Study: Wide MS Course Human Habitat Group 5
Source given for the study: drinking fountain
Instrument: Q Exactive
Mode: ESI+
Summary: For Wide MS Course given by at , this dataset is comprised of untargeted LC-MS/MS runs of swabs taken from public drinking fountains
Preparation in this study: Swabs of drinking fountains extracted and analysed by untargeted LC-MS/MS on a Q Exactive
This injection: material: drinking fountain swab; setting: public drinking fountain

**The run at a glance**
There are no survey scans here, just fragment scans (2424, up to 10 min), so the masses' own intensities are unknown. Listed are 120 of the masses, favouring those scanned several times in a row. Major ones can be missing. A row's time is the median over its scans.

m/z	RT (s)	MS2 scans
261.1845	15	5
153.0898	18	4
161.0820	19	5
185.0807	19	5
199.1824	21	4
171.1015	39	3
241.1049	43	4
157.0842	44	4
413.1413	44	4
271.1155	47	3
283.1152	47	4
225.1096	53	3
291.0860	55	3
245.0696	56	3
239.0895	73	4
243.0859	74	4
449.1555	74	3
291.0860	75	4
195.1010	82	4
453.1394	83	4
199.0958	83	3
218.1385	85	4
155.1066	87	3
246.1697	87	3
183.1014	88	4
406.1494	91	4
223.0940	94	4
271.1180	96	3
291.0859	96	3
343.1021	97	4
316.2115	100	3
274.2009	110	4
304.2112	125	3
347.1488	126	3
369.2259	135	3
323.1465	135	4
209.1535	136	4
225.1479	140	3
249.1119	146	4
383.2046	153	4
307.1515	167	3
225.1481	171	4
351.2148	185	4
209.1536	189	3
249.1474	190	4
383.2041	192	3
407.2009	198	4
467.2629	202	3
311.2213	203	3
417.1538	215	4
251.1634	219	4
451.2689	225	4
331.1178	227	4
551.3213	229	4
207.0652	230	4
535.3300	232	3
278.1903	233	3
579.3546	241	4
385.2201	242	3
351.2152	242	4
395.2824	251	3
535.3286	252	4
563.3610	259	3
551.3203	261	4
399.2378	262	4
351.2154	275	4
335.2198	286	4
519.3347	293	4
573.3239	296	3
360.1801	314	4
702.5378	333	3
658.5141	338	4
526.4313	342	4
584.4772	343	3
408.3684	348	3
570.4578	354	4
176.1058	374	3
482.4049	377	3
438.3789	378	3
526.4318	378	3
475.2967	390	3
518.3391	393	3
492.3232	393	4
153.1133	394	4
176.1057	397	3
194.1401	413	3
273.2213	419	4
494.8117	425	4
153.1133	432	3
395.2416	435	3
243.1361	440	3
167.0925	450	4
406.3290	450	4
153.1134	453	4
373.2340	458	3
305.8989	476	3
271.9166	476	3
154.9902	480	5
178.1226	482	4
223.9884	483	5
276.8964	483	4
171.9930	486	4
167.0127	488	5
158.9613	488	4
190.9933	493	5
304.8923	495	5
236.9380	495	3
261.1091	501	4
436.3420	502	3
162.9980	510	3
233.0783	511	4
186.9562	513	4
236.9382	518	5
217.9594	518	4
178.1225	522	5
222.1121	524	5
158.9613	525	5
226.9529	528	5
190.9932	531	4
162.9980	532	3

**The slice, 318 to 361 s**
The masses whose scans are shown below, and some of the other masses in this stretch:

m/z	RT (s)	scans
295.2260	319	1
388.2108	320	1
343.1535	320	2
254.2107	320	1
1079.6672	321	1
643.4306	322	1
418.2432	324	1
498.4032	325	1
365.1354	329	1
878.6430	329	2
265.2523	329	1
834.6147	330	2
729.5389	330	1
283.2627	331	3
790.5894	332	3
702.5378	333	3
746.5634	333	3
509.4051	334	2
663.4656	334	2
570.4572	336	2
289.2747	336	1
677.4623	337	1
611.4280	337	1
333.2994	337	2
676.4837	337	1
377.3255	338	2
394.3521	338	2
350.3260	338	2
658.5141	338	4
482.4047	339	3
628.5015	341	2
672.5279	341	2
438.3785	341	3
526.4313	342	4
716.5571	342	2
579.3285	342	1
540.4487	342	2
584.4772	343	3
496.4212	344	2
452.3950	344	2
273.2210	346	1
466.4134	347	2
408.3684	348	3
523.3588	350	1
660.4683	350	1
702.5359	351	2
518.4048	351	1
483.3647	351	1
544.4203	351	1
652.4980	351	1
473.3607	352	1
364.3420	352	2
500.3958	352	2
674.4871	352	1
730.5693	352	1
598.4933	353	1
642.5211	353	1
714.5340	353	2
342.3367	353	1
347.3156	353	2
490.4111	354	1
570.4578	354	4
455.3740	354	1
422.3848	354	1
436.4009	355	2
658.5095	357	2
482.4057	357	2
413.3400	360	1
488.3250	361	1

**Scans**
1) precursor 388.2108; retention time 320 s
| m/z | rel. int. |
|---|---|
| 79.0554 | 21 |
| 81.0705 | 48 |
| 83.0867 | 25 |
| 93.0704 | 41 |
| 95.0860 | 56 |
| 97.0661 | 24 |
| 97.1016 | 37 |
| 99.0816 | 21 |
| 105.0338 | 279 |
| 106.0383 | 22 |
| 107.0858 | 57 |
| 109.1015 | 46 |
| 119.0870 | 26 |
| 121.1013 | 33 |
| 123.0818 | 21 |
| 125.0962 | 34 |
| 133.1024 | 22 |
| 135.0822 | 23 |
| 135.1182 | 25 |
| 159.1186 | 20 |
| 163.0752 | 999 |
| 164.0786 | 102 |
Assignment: The ion is C22H30NO5+. (p = 0.98).
Assigned peaks:
- 163.0752: C10H11O2+
- 109.1015: C8H13+
- 107.0858: C8H11+
- 105.0338: C7H5O+
- 95.0860: C7H11+
- 93.0704: C7H9+
- 81.0705: C6H9+

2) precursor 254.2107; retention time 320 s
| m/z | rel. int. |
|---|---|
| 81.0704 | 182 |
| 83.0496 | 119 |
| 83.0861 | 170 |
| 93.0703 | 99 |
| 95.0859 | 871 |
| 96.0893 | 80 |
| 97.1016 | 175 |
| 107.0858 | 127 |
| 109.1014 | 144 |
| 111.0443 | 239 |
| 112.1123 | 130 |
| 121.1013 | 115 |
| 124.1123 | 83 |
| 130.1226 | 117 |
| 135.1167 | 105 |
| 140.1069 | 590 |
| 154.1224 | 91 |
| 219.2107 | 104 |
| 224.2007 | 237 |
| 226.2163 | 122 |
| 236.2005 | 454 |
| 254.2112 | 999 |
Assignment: The ion is C15H28NO2+. (p = 0.93).
Assigned peaks:
- 254.2112: precursor
- 236.2005: C15H26NO+ loss of H2O
- 226.2163: C14H28NO+ loss of CO
- 224.2007: C14H26NO+ loss of CH2O
- 154.1224: C9H16NO+
- 140.1069: C8H14NO+
- 135.1167: C10H15+
- 130.1226: C7H16NO+
- 124.1123: C8H14N+
- 112.1123: C7H14N+
- 111.0443: C6H7O2+
- 109.1014: C8H13+
- 107.0858: C8H11+
- 97.1016: C7H13+
- 95.0859: C7H11+
- 93.0703: C7H9+
- 83.0861: C6H11+
- 83.0496: C5H7O+
- 81.0704: C6H9+

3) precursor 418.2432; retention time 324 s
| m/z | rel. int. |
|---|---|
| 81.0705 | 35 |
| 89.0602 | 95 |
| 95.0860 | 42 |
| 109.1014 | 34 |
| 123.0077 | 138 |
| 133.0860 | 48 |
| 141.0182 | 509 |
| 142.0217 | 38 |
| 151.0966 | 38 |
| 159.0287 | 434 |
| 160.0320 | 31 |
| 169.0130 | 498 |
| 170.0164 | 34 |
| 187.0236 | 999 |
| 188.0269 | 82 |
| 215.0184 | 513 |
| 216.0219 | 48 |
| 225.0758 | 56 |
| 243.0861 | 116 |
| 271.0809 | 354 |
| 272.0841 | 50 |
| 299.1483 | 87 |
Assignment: Ion C20H36NO8+, likely [M+NH4]+ of C20H32O8; structure open. (p = 0.97). Likely class: Carboxylic acids and derivatives.
Assigned peaks:
- 299.1483: C15H23O6+
- 243.0861: C11H15O6+
- 225.0758: C11H13O5+
- 215.0184: C8H7O7+
- 187.0236: C7H7O6+
- 169.0130: C7H5O5+
- 159.0287: C6H7O5+
- 141.0182: C6H5O4+
- 95.0860: C7H11+
- 89.0602: C4H9O2+

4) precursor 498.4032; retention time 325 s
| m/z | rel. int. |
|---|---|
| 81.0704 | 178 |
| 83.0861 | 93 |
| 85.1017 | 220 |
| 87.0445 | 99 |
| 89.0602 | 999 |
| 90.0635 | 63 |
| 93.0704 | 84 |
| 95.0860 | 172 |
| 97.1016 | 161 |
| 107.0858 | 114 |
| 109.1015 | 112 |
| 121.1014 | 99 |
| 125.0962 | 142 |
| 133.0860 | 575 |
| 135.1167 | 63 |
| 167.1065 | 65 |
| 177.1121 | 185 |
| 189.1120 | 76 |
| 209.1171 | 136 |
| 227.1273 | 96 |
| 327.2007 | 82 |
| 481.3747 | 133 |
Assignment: [M+NH4]+ of C25H52O8; a weak lead is CCCCCCCCCCCOCCOCCOCCOCCOCCOCCOCCO or something close to it. (p = 0.50). Likely class: Organooxygen compounds.
Ranked candidates for C25H52O8 [M+NH4]+:
- CCCCCCCCCCCOCCOCCOCCOCCOCCOCCOCCO (0.37)
- something else (0.63)
Assigned peaks:
- 481.3747: C25H53O8+ loss of NH3
- 327.2007: C14H31O8+
- 227.1273: C12H19O4+
- 209.1171: C12H17O3+
- 189.1120: C9H17O4+
- 177.1121: C8H17O4+
- 167.1065: C10H15O2+
- 135.1167: C10H15+
- 109.1015: C8H13+
- 107.0858: C8H11+
- 97.1016: C7H13+
- 95.0860: C7H11+
- 93.0704: C7H9+
- 89.0602: C4H9O2+
- 87.0445: C4H7O2+
- 85.1017: C6H13+
- 83.0861: C6H11+
- 81.0704: C6H9+

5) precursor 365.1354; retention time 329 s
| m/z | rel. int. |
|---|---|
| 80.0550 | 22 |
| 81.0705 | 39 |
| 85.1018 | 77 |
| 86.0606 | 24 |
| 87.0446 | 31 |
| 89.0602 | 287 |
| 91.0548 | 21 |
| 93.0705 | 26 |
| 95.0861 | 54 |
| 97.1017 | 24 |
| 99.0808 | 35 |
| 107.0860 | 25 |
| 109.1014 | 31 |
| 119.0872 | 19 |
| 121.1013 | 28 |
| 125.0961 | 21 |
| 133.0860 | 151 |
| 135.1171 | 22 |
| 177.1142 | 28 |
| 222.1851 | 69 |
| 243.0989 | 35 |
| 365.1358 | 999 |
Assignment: Ion C20H22NaO5+, likely [M+Na]+ of C20H22O5; structure open. (p = 0.91).
Assigned peaks:
- 365.1358: precursor
- 243.0989: C13H16NaO3+
- 135.1171: C10H15+
- 109.1014: C8H13+
- 107.0860: C8H11+
- 99.0808: C6H11O+
- 97.1017: C7H13+
- 95.0861: C7H11+
- 93.0705: C7H9+
- 91.0548: C7H7+
- 87.0446: C4H7O2+
- 85.1018: C6H13+
- 81.0705: C6H9+

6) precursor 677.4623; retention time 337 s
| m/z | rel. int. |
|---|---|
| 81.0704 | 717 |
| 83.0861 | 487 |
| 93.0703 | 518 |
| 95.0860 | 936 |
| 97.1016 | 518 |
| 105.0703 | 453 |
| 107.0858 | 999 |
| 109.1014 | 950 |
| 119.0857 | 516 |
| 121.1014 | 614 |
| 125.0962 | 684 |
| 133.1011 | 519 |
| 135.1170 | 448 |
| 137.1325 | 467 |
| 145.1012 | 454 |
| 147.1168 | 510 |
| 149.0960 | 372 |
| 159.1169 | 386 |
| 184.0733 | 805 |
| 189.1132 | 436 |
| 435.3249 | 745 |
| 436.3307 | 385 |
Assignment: Precursor ion composition C39H65O9+; no structure assigned.
Assigned peaks:
- 436.3307: C30H44O2+•
- 189.1132: C9H17O4+
- 159.1169: C12H15+
- 147.1168: C11H15+
- 145.1012: C11H13+
- 137.1325: C10H17+
- 135.1170: C10H15+
- 119.0857: C9H11+
- 109.1014: C8H13+
- 107.0858: C8H11+
- 105.0703: C8H9+
- 97.1016: C7H13+
- 95.0860: C7H11+
- 93.0703: C7H9+
- 83.0861: C6H11+
- 81.0704: C6H9+

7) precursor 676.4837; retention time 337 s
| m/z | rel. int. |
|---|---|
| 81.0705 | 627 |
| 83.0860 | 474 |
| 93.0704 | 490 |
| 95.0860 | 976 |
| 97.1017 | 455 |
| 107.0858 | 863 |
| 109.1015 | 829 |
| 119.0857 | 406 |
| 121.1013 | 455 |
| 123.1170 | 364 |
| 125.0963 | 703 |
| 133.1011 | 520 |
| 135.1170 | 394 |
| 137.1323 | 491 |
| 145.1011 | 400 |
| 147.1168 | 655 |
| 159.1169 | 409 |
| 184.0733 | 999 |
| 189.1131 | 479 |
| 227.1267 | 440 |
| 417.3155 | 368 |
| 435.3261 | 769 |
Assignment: By mass alone: 159.1169 C12H15+, 147.1168 C11H15+, 145.1011 C11H13+, 137.1323 C10H17+, 135.1170 C10H15+, 123.1170 C9H15+, 119.0857 C9H11+, 109.1015 C8H13+, 107.0858 C8H11+, 97.1017 C7H13+, 95.0860 C7H11+, 93.0704 C7H9+, 83.0860 C6H11+, 81.0705 C6H9+.

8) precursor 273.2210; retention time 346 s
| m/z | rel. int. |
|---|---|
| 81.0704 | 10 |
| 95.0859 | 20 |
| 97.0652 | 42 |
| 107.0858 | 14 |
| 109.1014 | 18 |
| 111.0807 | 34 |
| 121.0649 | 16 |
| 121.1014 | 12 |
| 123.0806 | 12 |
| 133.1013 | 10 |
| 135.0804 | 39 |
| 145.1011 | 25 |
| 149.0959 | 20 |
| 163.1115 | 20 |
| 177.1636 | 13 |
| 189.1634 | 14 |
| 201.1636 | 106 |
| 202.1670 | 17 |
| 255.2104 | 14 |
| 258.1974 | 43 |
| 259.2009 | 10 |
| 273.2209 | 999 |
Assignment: Ion C19H29O+, likely [M+H]+ of C19H28O; structure open. (p = 0.91).
Assigned peaks:
- 273.2209: precursor
- 258.1974: C18H26O+•
- 255.2104: C19H27+ loss of H2O
- 201.1636: C15H21+ loss of C4H8O
- 189.1634: C14H21+ loss of C5H8O
- 177.1636: C13H21+ loss of C6H8O
- 163.1115: C11H15O+
- 145.1011: C11H13+
- 121.0649: C8H9O+
- 111.0807: C7H11O+
- 109.1014: C8H13+
- 107.0858: C8H11+
- 97.0652: C6H9O+
- 95.0859: C7H11+
- 81.0704: C6H9+

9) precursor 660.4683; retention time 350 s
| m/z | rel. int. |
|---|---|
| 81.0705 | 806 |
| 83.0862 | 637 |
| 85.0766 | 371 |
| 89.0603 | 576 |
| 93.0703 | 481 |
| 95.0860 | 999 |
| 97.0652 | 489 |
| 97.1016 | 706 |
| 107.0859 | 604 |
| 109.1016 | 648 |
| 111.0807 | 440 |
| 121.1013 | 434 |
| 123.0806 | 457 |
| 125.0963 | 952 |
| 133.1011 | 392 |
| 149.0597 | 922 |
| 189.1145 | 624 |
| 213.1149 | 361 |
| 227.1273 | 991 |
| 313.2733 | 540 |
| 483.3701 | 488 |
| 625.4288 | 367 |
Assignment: The ion is C35H66NO10+. A better scan would help confirm this. (p = 0.92).
Assigned peaks:
- 625.4288: C35H61O9+ loss of H2O + NH3
- 483.3701: C28H51O6+
- 313.2733: C19H37O3+
- 227.1273: C12H19O4+
- 213.1149: C14H15NO+•
- 189.1145: C12H15NO+•
- 149.0597: C9H9O2+
- 111.0807: C7H11O+
- 109.1016: C8H13+
- 107.0859: C8H11+
- 97.1016: C7H13+
- 97.0652: C6H9O+
- 95.0860: C7H11+
- 93.0703: C7H9+
- 83.0862: C6H11+
- 81.0705: C6H9+

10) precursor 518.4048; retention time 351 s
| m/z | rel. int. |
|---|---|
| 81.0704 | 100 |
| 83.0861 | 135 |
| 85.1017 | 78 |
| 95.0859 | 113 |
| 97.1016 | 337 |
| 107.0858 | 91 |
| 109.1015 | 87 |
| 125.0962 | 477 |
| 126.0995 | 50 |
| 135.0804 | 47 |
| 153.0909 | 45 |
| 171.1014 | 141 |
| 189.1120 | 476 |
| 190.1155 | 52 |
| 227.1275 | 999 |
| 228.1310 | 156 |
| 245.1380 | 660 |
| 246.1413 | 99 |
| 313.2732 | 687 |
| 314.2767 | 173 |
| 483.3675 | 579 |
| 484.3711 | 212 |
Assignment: Ion formula probably C28H56NO7+.
Assigned peaks:
- 483.3675: C28H51O6+ loss of H2O + NH3
- 313.2732: C19H37O3+
- 245.1380: C12H21O5+
- 227.1275: C12H19O4+
- 189.1120: C9H17O4+
- 171.1014: C9H15O3+
- 109.1015: C8H13+
- 107.0858: C8H11+
- 97.1016: C7H13+
- 95.0859: C7H11+
- 85.1017: C6H13+
- 83.0861: C6H11+
- 81.0704: C6H9+

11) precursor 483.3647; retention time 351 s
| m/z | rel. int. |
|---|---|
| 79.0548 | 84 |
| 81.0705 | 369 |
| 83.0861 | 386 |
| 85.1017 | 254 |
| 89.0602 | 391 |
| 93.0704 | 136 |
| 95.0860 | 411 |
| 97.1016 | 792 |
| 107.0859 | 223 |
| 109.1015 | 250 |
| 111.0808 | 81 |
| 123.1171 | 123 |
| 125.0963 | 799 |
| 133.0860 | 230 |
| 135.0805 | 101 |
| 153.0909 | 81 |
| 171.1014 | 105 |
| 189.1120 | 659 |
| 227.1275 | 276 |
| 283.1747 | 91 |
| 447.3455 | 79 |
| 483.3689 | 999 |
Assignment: By mass alone: 123.1171 C9H15+, 111.0808 C7H11O+, 109.1015 C8H13+, 107.0859 C8H11+, 97.1016 C7H13+, 95.0860 C7H11+, 93.0704 C7H9+, 89.0602 C4H9O2+, 85.1017 C6H13+, 83.0861 C6H11+, 81.0705 C6H9+, 79.0548 C6H7+. Candidate ion formulas, none certain: C28H51O6+ 0.16.

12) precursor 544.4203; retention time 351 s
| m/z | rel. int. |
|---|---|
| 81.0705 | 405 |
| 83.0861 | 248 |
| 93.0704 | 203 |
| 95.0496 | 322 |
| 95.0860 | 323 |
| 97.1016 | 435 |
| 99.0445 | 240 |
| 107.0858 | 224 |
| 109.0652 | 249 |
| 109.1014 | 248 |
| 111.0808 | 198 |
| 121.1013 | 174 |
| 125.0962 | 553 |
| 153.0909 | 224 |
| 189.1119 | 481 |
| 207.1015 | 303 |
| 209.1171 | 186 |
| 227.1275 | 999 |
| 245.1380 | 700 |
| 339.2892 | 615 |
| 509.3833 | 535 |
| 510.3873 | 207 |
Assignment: Ion formula probably C30H58NO7+.
Assigned peaks:
- 509.3833: C30H53O6+ loss of H2O + NH3
- 339.2892: C21H39O3+
- 245.1380: C12H21O5+
- 227.1275: C12H19O4+
- 209.1171: C12H17O3+
- 207.1015: C12H15O3+
- 189.1119: C9H17O4+
- 111.0808: C7H11O+
- 109.1014: C8H13+
- 109.0652: C7H9O+
- 107.0858: C8H11+
- 99.0445: C5H7O2+
- 97.1016: C7H13+
- 95.0860: C7H11+
- 95.0496: C6H7O+
- 93.0704: C7H9+
- 83.0861: C6H11+
- 81.0705: C6H9+

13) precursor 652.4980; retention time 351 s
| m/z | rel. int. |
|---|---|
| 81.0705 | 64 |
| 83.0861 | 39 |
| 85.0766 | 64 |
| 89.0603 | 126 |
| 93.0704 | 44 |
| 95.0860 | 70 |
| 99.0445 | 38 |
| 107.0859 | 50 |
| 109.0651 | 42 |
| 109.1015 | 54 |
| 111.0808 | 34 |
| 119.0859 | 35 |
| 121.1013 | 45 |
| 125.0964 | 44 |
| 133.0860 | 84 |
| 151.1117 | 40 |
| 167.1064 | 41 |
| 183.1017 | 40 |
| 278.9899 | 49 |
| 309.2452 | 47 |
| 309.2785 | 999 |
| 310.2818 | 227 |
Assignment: [M+NH4]+ of C34H66O10; a weak lead is CCCCCCCCC=CCCCCCCCC(=O)OCCOCCOCCOCCOCCOCCOCCOCCO or something close to it. (p = 0.54).
Assigned peaks:
- 309.2785: C20H37O2+
- 167.1064: C10H15O2+
- 151.1117: C10H15O+
- 109.1015: C8H13+
- 109.0651: C7H9O+
- 107.0859: C8H11+
- 95.0860: C7H11+
- 93.0704: C7H9+
- 81.0705: C6H9+

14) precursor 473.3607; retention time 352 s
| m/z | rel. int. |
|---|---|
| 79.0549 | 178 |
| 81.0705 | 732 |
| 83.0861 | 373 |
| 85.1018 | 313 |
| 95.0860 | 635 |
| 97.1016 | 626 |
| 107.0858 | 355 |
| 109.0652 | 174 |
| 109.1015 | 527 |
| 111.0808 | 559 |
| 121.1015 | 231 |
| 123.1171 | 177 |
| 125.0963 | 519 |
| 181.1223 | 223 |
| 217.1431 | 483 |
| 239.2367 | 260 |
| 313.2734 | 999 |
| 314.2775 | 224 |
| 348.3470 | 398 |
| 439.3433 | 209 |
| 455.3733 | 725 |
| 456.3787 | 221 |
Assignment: Ion formula probably C30H49O4+. A better scan would help confirm this. (p = 0.89).
Assigned peaks:
- 313.2734: C19H37O3+
- 239.2367: C16H31O+
- 217.1431: C11H21O4+
- 181.1223: C11H17O2+
- 123.1171: C9H15+
- 111.0808: C7H11O+
- 109.1015: C8H13+
- 109.0652: C7H9O+
- 107.0858: C8H11+
- 97.1016: C7H13+
- 95.0860: C7H11+
- 85.1018: C6H13+
- 83.0861: C6H11+
- 81.0705: C6H9+
- 79.0549: C6H7+

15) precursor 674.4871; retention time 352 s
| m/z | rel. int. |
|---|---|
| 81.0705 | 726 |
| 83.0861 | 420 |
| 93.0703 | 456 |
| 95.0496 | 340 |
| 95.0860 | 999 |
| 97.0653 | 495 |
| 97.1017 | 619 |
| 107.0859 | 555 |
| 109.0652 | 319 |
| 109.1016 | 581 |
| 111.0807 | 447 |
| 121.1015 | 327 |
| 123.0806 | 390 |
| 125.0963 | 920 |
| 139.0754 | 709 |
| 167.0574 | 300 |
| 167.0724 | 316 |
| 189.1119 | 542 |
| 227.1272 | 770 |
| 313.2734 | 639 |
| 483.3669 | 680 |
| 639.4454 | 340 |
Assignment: Ion formula probably C36H68NO10+. A better scan would help confirm this. (p = 0.57).
Assigned peaks:
- 639.4454: C36H63O9+ loss of H2O + NH3
- 483.3669: C28H51O6+
- 313.2734: C19H37O3+
- 227.1272: C12H19O4+
- 189.1119: C9H17O4+
- 167.0724: C12H9N+•
- 167.0574: C8H9NO3+•
- 139.0754: C8H11O2+
- 111.0807: C7H11O+
- 109.1016: C8H13+
- 109.0652: C7H9O+
- 107.0859: C8H11+
- 97.1017: C7H13+
- 97.0653: C6H9O+
- 95.0860: C7H11+
- 95.0496: C6H7O+
- 93.0703: C7H9+
- 83.0861: C6H11+
- 81.0705: C6H9+

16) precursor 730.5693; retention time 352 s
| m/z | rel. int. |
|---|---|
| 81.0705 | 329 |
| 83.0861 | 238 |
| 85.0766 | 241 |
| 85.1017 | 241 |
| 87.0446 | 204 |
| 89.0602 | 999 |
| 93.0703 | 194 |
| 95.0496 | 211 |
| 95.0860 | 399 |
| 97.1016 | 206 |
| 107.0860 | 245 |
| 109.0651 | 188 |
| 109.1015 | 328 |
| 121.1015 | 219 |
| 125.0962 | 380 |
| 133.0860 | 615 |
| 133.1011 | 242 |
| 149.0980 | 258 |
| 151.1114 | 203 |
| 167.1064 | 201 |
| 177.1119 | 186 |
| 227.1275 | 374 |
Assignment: [M+NH4]+ of C37H76O12; a weak lead is CCCCCCCCCCCCCCCOCCOCCOCCOCCOCCOCCOCCOCCOCCOCCOCCO or something close to it. (p = 0.51). Likely class: Organooxygen compounds. A better scan would help confirm this.
Ranked candidates for C37H76O12 [M+NH4]+:
- CCCCCCCCCCCCCCCOCCOCCOCCOCCOCCOCCOCCOCCOCCOCCOCCO (0.30)
- something else (0.70)
Assigned peaks:
- 227.1275: C12H19O4+
- 177.1119: C8H17O4+
- 167.1064: C10H15O2+
- 151.1114: C10H15O+
- 109.1015: C8H13+
- 109.0651: C7H9O+
- 107.0860: C8H11+
- 97.1016: C7H13+
- 95.0860: C7H11+
- 95.0496: C6H7O+
- 93.0703: C7H9+
- 89.0602: C4H9O2+
- 87.0446: C4H7O2+
- 85.1017: C6H13+
- 83.0861: C6H11+
- 81.0705: C6H9+

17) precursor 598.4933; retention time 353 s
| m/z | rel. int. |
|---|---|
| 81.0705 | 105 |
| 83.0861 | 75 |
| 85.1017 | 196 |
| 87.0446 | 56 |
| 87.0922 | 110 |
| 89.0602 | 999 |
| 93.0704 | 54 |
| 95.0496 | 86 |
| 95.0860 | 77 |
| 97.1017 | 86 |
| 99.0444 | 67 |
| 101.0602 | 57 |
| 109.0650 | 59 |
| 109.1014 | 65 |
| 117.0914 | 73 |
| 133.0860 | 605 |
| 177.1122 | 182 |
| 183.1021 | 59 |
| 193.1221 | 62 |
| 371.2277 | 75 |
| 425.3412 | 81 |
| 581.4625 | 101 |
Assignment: By mass alone: 117.0914 C6H13O2+, 109.1014 C8H13+, 101.0602 C5H9O2+, 99.0444 C5H7O2+, 97.1017 C7H13+, 95.0860 C7H11+, 95.0496 C6H7O+, 93.0704 C7H9+, 89.0602 C4H9O2+, 87.0922 C4H11N2+, 87.0446 C4H7O2+, 85.1017 C6H13+, 83.0861 C6H11+, 81.0705 C6H9+.

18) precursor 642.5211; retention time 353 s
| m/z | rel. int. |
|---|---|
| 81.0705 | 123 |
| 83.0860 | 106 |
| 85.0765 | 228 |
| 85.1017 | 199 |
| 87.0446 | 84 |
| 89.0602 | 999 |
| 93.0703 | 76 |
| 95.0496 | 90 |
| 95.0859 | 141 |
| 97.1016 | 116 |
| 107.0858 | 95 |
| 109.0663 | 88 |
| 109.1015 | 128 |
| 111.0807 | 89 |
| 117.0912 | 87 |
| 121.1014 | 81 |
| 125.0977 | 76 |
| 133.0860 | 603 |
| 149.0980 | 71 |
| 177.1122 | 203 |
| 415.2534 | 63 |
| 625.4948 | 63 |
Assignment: By mass alone: 109.1015 C8H13+, 107.0858 C8H11+, 97.1016 C7H13+, 95.0859 C7H11+, 95.0496 C6H7O+, 93.0703 C7H9+, 89.0602 C4H9O2+, 87.0446 C4H7O2+, 85.1017 C6H13+, 85.0765 C4H9N2+, 83.0860 C6H11+, 81.0705 C6H9+.

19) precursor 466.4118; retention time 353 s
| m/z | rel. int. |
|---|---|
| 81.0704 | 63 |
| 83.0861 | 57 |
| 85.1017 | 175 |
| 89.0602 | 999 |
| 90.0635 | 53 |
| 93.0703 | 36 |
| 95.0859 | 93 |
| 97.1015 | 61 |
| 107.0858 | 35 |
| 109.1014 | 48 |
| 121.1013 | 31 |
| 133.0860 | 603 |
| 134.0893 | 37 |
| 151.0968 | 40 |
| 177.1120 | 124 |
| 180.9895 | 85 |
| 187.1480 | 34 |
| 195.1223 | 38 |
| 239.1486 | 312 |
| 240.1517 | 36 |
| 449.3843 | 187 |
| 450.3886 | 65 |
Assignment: [M+NH4]+ of C25H52O6; a weak lead is CCCCCCCCCCCCCCCOCCOCCOCCOCCOCCO or something close to it. (p = 0.52).
Assigned peaks:
- 449.3843: C25H53O6+ loss of NH3
- 239.1486: C10H23O6+
- 151.0968: C6H15O4+
- 109.1014: C8H13+
- 97.1015: C7H13+
- 95.0859: C7H11+
- 85.1017: C6H13+
- 83.0861: C6H11+
- 81.0704: C6H9+

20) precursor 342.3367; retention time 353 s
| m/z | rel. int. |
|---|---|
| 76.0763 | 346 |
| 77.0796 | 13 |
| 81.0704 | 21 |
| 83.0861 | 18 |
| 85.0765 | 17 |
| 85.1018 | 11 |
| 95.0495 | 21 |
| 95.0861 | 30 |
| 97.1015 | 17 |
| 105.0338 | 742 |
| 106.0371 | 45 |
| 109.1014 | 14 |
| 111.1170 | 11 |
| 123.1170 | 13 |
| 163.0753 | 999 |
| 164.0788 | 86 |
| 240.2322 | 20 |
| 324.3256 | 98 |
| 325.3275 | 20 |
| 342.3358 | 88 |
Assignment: Ion C21H44NO2+, likely [M+H]+ of C21H43NO2; structure open.

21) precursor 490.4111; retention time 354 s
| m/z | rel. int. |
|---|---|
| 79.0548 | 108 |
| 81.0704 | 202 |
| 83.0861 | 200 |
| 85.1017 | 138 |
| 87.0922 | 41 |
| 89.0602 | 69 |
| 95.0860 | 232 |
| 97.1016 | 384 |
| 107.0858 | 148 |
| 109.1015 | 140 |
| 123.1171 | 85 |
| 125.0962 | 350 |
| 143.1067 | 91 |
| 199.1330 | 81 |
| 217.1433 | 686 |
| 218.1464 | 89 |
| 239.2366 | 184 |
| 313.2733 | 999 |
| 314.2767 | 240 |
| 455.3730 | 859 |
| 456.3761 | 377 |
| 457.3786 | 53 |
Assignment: Ion formula probably C27H56NO6+.
Assigned peaks:
- 455.3730: C27H51O5+ loss of H2O + NH3
- 313.2733: C19H37O3+
- 239.2366: C16H31O+
- 217.1433: C11H21O4+
- 199.1330: C11H19O3+
- 143.1067: C8H15O2+
- 123.1171: C9H15+
- 109.1015: C8H13+
- 107.0858: C8H11+
- 97.1016: C7H13+
- 95.0860: C7H11+
- 85.1017: C6H13+
- 83.0861: C6H11+
- 81.0704: C6H9+
- 79.0548: C6H7+

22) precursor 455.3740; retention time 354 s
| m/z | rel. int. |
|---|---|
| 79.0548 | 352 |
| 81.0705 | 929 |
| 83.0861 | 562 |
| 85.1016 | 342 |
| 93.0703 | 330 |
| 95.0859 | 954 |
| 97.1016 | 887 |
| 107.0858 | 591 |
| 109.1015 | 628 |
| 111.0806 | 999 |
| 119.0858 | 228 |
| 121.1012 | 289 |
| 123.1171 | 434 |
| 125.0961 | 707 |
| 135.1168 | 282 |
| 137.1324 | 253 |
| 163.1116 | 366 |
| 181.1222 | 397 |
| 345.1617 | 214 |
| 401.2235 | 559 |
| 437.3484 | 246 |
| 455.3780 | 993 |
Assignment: Candidate ion formulas, none certain: C27H51O5+ 0.71. If right, neutral C27H50O5, [M+H]+. If C27H51O5+: fragment formulas: 181.1222 C11H17O2+, 163.1116 C11H15O+, 137.1324 C10H17+, 135.1168 C10H15+, 123.1171 C9H15+, 119.0858 C9H11+, 111.0806 C7H11O+, 109.1015 C8H13+, 107.0858 C8H11+, 97.1016 C7H13+, 95.0859 C7H11+, 93.0703 C7H9+, 85.1016 C6H13+, 83.0861 C6H11+, 81.0705 C6H9+, 79.0548 C6H7+. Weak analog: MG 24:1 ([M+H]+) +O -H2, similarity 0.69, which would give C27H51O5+.

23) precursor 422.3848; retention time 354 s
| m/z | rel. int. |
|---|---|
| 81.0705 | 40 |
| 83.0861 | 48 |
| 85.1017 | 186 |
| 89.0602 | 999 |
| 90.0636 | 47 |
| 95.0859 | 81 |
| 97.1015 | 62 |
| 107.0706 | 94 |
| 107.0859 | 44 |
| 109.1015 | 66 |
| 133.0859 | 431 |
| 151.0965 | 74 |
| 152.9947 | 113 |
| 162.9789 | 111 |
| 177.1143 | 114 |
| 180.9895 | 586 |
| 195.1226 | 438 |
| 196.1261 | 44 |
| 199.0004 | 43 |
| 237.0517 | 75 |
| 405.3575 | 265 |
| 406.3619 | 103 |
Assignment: [M+NH4]+ of C23H48O5; a weak lead is 2-[2-[2-(2-pentadecoxyethoxy)ethoxy]ethoxy]ethanol, CCCCCCCCCCCCCCCOCCOCCOCCOCCO or something close to it. (p = 0.50).
Ranked candidates for C23H48O5 [M+NH4]+:
- 2-[2-[2-(2-pentadecoxyethoxy)ethoxy]ethoxy]ethanol, CCCCCCCCCCCCCCCOCCOCCOCCOCCO (0.42)
- something else (0.58)
Assigned peaks:
- 405.3575: C23H49O5+ loss of NH3
- 195.1226: C8H19O5+
- 151.0965: C6H15O4+
- 109.1015: C8H13+
- 107.0859: C8H11+
- 107.0706: C4H11O3+
- 97.1015: C7H13+
- 95.0859: C7H11+
- 85.1017: C6H13+
- 83.0861: C6H11+
- 81.0705: C6H9+

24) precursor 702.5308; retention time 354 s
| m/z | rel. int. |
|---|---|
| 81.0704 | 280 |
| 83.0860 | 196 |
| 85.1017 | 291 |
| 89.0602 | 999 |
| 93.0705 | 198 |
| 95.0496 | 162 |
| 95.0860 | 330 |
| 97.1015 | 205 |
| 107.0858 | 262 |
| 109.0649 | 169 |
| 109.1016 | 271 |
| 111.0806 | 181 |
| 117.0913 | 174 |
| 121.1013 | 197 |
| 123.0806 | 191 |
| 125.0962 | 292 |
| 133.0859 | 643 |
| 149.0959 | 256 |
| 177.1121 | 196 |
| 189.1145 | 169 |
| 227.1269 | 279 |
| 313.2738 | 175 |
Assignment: Ion formula probably C35H76NO12+. A better scan would help confirm this. (p = 0.72).
Assigned peaks:
- 313.2738: C19H37O3+
- 227.1269: C12H19O4+
- 189.1145: C12H15NO+•
- 177.1121: C8H17O4+
- 117.0913: C6H13O2+
- 111.0806: C7H11O+
- 109.1016: C8H13+
- 109.0649: C7H9O+
- 107.0858: C8H11+
- 97.1015: C7H13+
- 95.0860: C7H11+
- 95.0496: C6H7O+
- 93.0705: C7H9+
- 89.0602: C4H9O2+
- 85.1017: C6H13+
- 83.0860: C6H11+
- 81.0704: C6H9+

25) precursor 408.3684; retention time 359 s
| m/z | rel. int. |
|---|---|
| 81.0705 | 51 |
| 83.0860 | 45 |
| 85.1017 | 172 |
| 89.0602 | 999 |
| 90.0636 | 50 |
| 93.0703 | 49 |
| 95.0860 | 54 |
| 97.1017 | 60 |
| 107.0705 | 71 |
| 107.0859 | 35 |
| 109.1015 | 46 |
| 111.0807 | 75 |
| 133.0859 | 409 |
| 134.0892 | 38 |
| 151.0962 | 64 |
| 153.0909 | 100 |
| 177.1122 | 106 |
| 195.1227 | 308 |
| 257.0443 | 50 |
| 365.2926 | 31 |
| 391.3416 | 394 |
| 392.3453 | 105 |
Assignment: [M+NH4]+ of C22H46O5; a weak lead is 2-[2-[2-(2-tetradecoxyethoxy)ethoxy]ethoxy]ethanol, CCCCCCCCCCCCCCOCCOCCOCCOCCO or something close to it. (p = 0.69).
Assigned peaks:
- 391.3416: C22H47O5+ loss of NH3
- 195.1227: C8H19O5+
- 151.0962: C6H15O4+
- 111.0807: C7H11O+
- 109.1015: C8H13+
- 107.0705: C4H11O3+
- 97.1017: C7H13+
- 95.0860: C7H11+
- 93.0703: C7H9+
- 85.1017: C6H13+
- 83.0860: C6H11+
- 81.0705: C6H9+

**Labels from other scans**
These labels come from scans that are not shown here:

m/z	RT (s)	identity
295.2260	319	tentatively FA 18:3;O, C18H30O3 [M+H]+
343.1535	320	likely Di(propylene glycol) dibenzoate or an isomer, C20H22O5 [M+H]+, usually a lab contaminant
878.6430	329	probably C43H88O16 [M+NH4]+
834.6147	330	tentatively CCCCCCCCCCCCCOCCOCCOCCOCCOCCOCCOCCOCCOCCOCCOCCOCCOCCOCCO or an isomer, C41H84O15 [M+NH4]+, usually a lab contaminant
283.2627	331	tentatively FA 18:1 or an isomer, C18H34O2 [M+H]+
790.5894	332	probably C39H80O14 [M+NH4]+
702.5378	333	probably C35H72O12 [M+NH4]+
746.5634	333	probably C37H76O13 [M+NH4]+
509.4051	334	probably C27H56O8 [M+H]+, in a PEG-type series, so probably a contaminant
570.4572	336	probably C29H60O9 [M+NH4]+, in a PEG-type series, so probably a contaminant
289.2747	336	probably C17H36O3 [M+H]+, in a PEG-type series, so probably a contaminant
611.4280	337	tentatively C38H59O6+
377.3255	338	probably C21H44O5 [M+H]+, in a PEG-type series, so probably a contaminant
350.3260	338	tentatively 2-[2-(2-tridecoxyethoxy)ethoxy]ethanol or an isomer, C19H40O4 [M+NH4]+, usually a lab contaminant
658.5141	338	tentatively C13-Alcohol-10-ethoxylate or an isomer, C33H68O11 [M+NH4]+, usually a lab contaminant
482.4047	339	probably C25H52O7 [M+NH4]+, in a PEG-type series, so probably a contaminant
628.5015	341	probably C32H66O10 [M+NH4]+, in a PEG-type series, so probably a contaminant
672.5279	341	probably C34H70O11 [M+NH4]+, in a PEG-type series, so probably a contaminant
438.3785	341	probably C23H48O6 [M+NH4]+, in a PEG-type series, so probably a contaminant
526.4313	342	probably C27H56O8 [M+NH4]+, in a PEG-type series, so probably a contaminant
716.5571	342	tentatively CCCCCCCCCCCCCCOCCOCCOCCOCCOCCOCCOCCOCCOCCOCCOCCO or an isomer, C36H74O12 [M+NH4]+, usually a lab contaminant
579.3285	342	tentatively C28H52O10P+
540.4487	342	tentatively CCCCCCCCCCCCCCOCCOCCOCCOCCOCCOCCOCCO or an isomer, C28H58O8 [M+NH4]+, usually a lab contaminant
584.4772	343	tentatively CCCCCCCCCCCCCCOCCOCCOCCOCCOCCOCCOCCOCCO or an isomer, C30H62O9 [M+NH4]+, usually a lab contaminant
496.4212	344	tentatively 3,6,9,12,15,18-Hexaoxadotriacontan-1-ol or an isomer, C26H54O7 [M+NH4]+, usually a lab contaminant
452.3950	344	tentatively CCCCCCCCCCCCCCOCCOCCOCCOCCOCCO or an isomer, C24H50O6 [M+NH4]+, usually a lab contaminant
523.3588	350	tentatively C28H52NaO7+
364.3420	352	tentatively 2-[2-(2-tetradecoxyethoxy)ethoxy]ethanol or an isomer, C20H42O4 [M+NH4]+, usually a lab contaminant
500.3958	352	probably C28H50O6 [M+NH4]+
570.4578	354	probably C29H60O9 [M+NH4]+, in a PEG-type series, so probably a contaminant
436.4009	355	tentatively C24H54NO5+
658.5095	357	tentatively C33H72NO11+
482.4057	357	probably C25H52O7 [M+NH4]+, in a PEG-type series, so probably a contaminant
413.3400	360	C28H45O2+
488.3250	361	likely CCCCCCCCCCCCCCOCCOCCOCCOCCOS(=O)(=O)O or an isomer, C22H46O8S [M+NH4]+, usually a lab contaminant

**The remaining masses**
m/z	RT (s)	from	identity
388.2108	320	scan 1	C22H30NO5+
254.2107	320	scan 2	C15H28NO2+
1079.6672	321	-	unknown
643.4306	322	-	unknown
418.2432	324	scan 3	probably C20H32O8 [M+NH4]+
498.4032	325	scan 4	tentatively CCCCCCCCCCCOCCOCCOCCOCCOCCOCCOCCO or an isomer, C25H52O8 [M+NH4]+, usually a lab contaminant
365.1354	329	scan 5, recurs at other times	probably C20H22O5 [M+Na]+ (perhaps background, or a peak's tail)
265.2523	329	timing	probably [M+H-H2O]+ of the molecule that gives 283.2627 (tentatively FA 18:1 or an isomer)
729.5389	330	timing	probably [M+H]+ of the molecule that gives 746.5634 (C37H76O13)
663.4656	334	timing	probably [M+Na]+ of the molecule that gives 658.5141 (tentatively C13-Alcohol-10-ethoxylate or an isomer), usually a lab contaminant
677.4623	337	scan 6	C39H65O9+
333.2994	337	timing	probably [M+H]+ of the molecule that gives 350.3260 (tentatively 2-[2-(2-tridecoxyethoxy)ethoxy]ethanol or an isomer), usually a lab contaminant
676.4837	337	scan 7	unknown
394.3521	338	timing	probably [M+NH4]+ of the molecule that gives 377.3255 (C21H44O5), in a PEG-type series, so probably a contaminant
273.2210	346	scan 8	probably C19H28O [M+H]+
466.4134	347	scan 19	tentatively CCCCCCCCCCCCCCCOCCOCCOCCOCCOCCO or an isomer, C25H52O6 [M+NH4]+, usually a lab contaminant
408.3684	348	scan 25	tentatively 2-[2-[2-(2-tetradecoxyethoxy)ethoxy]ethoxy]ethanol or an isomer, C22H46O5 [M+NH4]+, usually a lab contaminant
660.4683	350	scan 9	probably C35H66NO10+
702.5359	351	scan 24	tentatively C35H76NO12+
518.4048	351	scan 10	tentatively C28H56NO7+
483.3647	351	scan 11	unknown
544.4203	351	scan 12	tentatively C30H58NO7+
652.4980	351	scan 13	tentatively CCCCCCCCC=CCCCCCCCC(=O)OCCOCCOCCOCCOCCOCCOCCOCCO or an isomer, C34H66O10 [M+NH4]+, usually a lab contaminant
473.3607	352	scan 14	tentatively C30H49O4+
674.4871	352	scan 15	tentatively C36H68NO10+
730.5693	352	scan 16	tentatively CCCCCCCCCCCCCCCOCCOCCOCCOCCOCCOCCOCCOCCOCCOCCOCCO or an isomer, C37H76O12 [M+NH4]+, usually a lab contaminant
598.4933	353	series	probably a PEG-type polymer or detergent, one of a series 44.026 Da apart in neutral mass
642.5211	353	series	probably a PEG-type polymer or detergent, one of a series 44.026 Da apart in neutral mass
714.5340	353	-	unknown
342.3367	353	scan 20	probably C21H43NO2 [M+H]+
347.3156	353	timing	probably [M+H]+ of the molecule that gives 364.3420 (tentatively 2-[2-(2-tetradecoxyethoxy)ethoxy]ethanol or an isomer), usually a lab contaminant
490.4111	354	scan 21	tentatively C27H56NO6+
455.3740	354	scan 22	unknown
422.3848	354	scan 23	tentatively 2-[2-[2-(2-pentadecoxyethoxy)ethoxy]ethoxy]ethanol or an isomer, C23H48O5 [M+NH4]+, usually a lab contaminant

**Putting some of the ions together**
- At 331 s, 2 masses probably come from one molecule, tentatively FA 18:1 or an isomer (C18H34O2): 283.2627 [M+H]+ and 265.2523 [M+H-H2O]+.
- At 333 s, 2 masses probably come from one molecule, C37H76O13: 746.5634 [M+NH4]+ and 729.5389 [M+H]+.
- At 338 s, 2 masses probably come from one molecule, C21H44O5, in a PEG-type series, so probably a contaminant: 377.3255 [M+H]+ and 394.3521 [M+NH4]+.
- At 338 s, 2 masses probably come from one molecule, tentatively 2-[2-(2-tridecoxyethoxy)ethoxy]ethanol or an isomer (C19H40O4), usually a lab contaminant: 350.3260 [M+NH4]+ and 333.2994 [M+H]+.
- At 338 s, 2 masses probably come from one molecule, tentatively C13-Alcohol-10-ethoxylate or an isomer (C33H68O11), usually a lab contaminant: 658.5141 [M+NH4]+ and 663.4656 [M+Na]+.
- At 352 s, 2 masses probably come from one molecule, tentatively 2-[2-(2-tetradecoxyethoxy)ethoxy]ethanol or an isomer (C20H42O4), usually a lab contaminant: 364.3420 [M+NH4]+ and 347.3156 [M+H]+.